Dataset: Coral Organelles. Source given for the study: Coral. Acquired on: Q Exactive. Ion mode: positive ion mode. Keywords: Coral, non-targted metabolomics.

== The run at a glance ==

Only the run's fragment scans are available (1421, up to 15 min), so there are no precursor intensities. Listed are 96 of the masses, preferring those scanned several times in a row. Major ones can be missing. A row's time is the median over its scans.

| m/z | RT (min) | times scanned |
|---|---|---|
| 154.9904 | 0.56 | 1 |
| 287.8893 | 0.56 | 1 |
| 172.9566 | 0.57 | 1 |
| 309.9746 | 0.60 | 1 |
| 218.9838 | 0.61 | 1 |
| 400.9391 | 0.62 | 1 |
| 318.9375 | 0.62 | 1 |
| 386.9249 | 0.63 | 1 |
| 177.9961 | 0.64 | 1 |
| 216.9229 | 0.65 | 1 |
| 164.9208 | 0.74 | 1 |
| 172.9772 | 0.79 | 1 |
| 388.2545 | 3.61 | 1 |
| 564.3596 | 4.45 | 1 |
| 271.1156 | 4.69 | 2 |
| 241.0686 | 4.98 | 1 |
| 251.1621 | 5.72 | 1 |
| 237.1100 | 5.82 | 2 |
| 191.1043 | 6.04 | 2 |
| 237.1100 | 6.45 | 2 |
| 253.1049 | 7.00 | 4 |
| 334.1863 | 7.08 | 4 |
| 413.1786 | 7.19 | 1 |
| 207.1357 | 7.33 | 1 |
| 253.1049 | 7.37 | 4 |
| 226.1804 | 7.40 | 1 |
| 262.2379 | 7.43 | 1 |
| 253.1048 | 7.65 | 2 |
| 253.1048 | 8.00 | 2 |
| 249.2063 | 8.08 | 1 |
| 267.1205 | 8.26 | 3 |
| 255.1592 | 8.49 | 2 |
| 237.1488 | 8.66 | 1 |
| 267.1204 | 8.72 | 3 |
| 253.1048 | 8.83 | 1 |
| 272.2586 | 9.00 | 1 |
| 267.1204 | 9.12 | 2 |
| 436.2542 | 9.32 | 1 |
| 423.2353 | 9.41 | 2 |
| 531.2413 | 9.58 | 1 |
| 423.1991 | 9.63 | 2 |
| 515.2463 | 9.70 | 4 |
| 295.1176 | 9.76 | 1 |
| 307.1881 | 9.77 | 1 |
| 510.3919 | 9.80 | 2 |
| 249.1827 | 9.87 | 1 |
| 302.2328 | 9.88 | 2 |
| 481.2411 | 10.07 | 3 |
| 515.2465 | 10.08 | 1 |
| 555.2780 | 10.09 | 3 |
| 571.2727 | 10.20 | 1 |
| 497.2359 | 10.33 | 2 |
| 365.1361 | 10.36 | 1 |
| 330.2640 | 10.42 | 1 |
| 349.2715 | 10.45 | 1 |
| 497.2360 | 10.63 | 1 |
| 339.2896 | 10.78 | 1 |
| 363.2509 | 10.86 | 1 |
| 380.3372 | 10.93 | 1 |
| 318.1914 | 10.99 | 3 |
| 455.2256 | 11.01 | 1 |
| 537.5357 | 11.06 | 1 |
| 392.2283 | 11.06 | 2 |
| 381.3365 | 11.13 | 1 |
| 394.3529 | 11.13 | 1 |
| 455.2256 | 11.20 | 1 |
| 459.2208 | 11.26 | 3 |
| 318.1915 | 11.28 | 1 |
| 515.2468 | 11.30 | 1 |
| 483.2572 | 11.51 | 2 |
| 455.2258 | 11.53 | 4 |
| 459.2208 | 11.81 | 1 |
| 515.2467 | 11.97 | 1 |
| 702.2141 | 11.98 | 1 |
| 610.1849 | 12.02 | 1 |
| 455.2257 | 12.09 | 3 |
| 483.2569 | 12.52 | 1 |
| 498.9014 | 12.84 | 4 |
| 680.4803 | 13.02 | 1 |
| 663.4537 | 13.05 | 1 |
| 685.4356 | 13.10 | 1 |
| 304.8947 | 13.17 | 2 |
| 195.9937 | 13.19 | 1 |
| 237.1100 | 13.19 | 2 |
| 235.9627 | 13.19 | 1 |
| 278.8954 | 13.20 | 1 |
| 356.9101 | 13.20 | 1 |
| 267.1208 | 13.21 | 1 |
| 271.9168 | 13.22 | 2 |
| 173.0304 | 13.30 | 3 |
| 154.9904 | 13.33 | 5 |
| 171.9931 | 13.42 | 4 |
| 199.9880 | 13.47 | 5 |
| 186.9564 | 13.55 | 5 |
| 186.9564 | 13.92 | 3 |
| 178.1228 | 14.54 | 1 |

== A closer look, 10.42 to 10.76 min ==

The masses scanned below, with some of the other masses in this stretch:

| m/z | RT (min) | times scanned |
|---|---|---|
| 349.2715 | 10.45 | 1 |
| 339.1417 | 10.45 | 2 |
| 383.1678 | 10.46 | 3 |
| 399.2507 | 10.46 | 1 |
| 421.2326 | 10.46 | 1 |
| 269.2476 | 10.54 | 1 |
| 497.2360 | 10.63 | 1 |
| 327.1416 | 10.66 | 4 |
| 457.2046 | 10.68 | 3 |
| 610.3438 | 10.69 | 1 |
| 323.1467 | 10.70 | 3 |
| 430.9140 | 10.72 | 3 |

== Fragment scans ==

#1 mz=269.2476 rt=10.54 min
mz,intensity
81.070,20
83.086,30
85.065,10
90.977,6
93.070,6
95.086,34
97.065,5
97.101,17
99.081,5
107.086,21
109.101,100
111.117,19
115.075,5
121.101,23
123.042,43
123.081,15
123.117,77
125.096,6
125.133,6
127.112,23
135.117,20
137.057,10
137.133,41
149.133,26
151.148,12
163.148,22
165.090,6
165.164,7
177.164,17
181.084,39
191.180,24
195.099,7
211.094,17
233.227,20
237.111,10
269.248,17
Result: Ion C17H33O2+, likely [M+H]+ of C17H32O2; structure open. (p = 0.78).
Peaks: 81.070: C6H9+ (C11H24O2 lost) | 83.086: C6H11+ (C11H22O2 lost) | 85.065: C5H9O+ (C12H24O lost) | 93.070: C7H9+ | 95.086: C7H11+ (C10H22O2 lost) | 97.065: C6H9O+ (C11H24O lost) | 97.101: C7H13+ (C10H20O2 lost) | 99.081: C6H11O+ (C11H22O lost) | 107.086: C8H11+ | 109.101: C8H13+ (C9H20O2 lost) | 111.117: C8H15+ (C9H18O2 lost) | 115.075: C6H11O2+ (C11H22 lost) | 121.101: C9H13+ | 123.117: C9H15+ (C8H18O2 lost) | 125.096: C8H13O+ (C9H20O lost) | 125.133: C9H17+ (C8H16O2 lost) | 127.112: C8H15O+ (C9H18O lost) | 135.117: C10H15+ | 137.133: C10H17+ (C7H16O2 lost) | 151.148: C11H19+ (C6H14O2 lost) | 165.164: C12H21+ (C5H12O2 lost) | 191.180: C14H23+ | 233.227: C17H29+ (2 H2O lost) | 269.248: C17H33O2+ (precursor)

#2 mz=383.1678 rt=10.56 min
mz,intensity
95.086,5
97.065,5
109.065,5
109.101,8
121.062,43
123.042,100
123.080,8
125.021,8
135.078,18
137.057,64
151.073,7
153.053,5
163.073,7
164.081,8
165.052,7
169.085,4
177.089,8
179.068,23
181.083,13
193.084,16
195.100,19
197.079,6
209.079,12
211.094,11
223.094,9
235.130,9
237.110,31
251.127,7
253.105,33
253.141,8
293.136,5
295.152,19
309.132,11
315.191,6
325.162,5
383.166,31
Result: Ion C17H28NaO8+, likely [M+Na]+ of C17H28O8; structure open. (p = 0.83).
Peaks: 95.086: C7H11+ | 97.065: C6H9O+ | 109.065: C7H9O+ | 109.101: C8H13+ | 121.062: C6H10NaO+ | 125.021: C4H6NaO3+ | 135.078: C7H12NaO+ | 151.073: C7H12NaO2+ | 153.053: C6H10NaO3+ | 163.073: C8H12NaO2+ | 165.052: C7H10NaO3+ | 177.089: C9H14NaO2+ | 197.079: C8H14NaO4+ (C9H14O4 lost) | 209.079: C9H14NaO4+ (C8H14O4 lost) | 211.094: C9H16NaO4+ (C8H12O4 lost) | 223.094: C10H16NaO4+ (C7H12O4 lost) | 235.130: C12H20NaO3+ (C5H8O5 lost) | 253.105: C11H18NaO5+ (C6H10O3 lost) | 253.141: C12H22NaO4+ (C5H6O4 lost) | 293.136: C14H22NaO5+ (C3H6O3 lost) | 295.152: C14H24NaO5+ (C3H4O3 lost) | 309.132: C14H22NaO6+ (C3H6O2 lost) | 325.162: C15H26NaO6+ (C2H2O2 lost) | 383.166: C17H28NaO8+ (precursor)

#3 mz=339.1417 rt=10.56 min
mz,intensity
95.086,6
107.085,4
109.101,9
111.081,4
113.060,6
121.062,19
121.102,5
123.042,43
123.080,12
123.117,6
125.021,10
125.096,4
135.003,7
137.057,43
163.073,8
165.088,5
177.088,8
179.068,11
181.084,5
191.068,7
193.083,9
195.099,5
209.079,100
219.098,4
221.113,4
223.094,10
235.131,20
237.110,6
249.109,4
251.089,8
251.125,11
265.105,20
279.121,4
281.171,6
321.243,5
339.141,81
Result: Ion C15H24NaO7+, likely [M+Na]+ of C15H24O7; structure open. (p = 0.89).
Peaks: 95.086: C7H11+ | 109.101: C8H13+ | 113.060: C6H9O2+ | 121.062: C6H10NaO+ | 121.102: C9H13+ | 123.117: C9H15+ | 125.021: C4H6NaO3+ | 125.096: C8H13O+ | 163.073: C8H12NaO2+ (C7H12O5 lost) | 165.088: C8H14NaO2+ (C7H10O5 lost) | 177.088: C9H14NaO2+ (C6H10O5 lost) | 191.068: C9H12NaO3+ (C6H12O4 lost) | 209.079: C9H14NaO4+ (C6H10O3 lost) | 223.094: C10H16NaO4+ (C5H8O3 lost) | 235.131: C12H20NaO3+ (C3H4O4 lost) | 251.089: C11H16NaO5+ (C4H8O2 lost) | 265.105: C12H18NaO5+ (C3H6O2 lost) | 339.141: C15H24NaO7+ (precursor)

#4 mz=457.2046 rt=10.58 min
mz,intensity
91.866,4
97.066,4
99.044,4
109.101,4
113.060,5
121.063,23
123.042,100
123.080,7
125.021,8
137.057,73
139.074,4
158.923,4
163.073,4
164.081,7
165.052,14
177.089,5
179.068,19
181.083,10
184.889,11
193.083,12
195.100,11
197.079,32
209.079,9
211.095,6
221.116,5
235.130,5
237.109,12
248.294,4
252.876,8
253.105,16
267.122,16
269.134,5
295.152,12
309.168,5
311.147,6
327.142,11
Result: Ion C20H34NaO10+, likely [M+Na]+ of C20H34O10; structure open. (p = 0.85).
Peaks: 113.060: C6H9O2+ | 121.063: C6H10NaO+ | 125.021: C4H6NaO3+ | 139.074: C6H12NaO2+ | 163.073: C8H12NaO2+ | 165.052: C7H10NaO3+ | 177.089: C9H14NaO2+ | 197.079: C8H14NaO4+ | 209.079: C9H14NaO4+ | 211.095: C9H16NaO4+ | 221.116: C11H18NaO3+ | 235.130: C12H20NaO3+ | 253.105: C11H18NaO5+ | 295.152: C14H24NaO5+ (C6H10O5 lost) | 309.168: C15H26NaO5+ (C5H8O5 lost) | 311.147: C14H24NaO6+ (C6H10O4 lost) | 327.142: C14H24NaO7+ (C6H10O3 lost)

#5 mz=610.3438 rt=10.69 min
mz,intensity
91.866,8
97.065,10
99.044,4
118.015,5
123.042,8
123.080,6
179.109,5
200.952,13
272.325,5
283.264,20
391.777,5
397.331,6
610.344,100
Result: By mass alone: 99.044 C5H7O2+, 97.065 C6H9O+.

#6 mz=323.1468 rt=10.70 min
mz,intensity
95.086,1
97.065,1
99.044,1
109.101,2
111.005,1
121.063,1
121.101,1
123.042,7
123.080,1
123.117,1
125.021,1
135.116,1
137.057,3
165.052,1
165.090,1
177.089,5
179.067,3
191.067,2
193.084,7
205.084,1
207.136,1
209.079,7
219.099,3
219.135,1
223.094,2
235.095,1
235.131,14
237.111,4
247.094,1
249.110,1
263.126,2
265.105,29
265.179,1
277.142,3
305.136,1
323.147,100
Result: Ion C15H24NaO6+, likely [M+Na]+ of C15H24O6; structure open. (p = 0.89).
Peaks: 95.086: C7H11+ | 99.044: C5H7O2+ | 109.101: C8H13+ | 121.063: C6H10NaO+ | 177.089: C9H14NaO2+ (C6H10O4 lost) | 191.067: C9H12NaO3+ (C6H12O3 lost) | 205.084: C10H14NaO3+ (C5H10O3 lost) | 209.079: C9H14NaO4+ (C6H10O2 lost) | 219.099: C11H16NaO3+ (C4H8O3 lost) | 223.094: C10H16NaO4+ (C5H8O2 lost) | 235.131: C12H20NaO3+ (C3H4O3 lost) | 249.110: C12H18NaO4+ (C3H6O2 lost) | 263.126: C13H20NaO4+ (C2H4O2 lost) | 265.105: C12H18NaO5+ (C3H6O lost) | 277.142: C14H22NaO4+ (CH2O2 lost) | 323.147: C15H24NaO6+ (precursor)

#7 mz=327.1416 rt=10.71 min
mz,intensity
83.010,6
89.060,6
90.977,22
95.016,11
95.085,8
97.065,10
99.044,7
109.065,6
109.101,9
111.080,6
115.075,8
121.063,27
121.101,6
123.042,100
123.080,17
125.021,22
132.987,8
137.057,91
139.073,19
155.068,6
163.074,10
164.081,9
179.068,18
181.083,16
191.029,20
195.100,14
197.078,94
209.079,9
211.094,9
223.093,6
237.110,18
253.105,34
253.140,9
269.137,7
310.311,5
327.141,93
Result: Tentative composition C14H24NaO7+. (p = 0.62).
Peaks: 83.010: C2H4NaO2+ | 89.060: C4H9O2+ | 95.085: C7H11+ | 97.065: C6H9O+ | 99.044: C5H7O2+ | 109.065: C7H9O+ | 109.101: C8H13+ | 111.080: C7H11O+ | 115.075: C6H11O2+ | 121.063: C6H10NaO+ | 121.101: C9H13+ | 125.021: C4H6NaO3+ | 139.073: C6H12NaO2+ (C8H12O5 lost) | 155.068: C6H12NaO3+ (C8H12O4 lost) | 163.074: C8H12NaO2+ (C6H12O5 lost) | 197.078: C8H14NaO4+ (C6H10O3 lost) | 209.079: C9H14NaO4+ (C5H10O3 lost) | 211.094: C9H16NaO4+ (C5H8O3 lost) | 253.105: C11H18NaO5+ (C3H6O2 lost) | 269.137: C12H22NaO5+ (C2H2O2 lost) | 327.141: C14H24NaO7+ (precursor)

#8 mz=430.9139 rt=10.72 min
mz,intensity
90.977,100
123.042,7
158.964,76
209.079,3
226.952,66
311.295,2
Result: Reads as salt cluster ion. (p = 0.84)

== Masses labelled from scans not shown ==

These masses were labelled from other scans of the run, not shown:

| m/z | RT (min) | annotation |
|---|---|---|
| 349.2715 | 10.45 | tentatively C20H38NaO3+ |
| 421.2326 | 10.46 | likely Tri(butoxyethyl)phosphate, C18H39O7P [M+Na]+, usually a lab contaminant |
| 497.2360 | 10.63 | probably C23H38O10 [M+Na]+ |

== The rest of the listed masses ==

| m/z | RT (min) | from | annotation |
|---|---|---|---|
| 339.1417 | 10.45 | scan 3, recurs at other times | probably C15H24O7 [M+Na]+ (perhaps background, or a peak's tail) |
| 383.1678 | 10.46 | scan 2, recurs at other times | probably C17H28O8 [M+Na]+ (perhaps background, or a peak's tail) |
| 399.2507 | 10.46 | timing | probably [M+H]+ of the molecule that gives 421.2326 (likely Tri(butoxyethyl)phosphate), usually a lab contaminant |
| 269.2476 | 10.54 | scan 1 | probably C17H32O2 [M+H]+ |
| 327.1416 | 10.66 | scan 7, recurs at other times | tentatively C14H24NaO7+ (perhaps background, or a peak's tail) |
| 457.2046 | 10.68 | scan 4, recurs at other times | probably C20H34O10 [M+Na]+ (perhaps background, or a peak's tail) |
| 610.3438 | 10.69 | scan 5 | no label |
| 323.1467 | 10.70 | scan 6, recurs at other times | probably C15H24O6 [M+Na]+ (perhaps background, or a peak's tail) |
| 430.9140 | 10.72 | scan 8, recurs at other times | probably a salt cluster ion (perhaps background, or a peak's tail) |

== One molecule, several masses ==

- At 10.46 min, 2 masses probably come from one molecule, likely Tri(butoxyethyl)phosphate (C18H39O7P), usually a lab contaminant: 421.2326 [M+Na]+ and 399.2507 [M+H]+.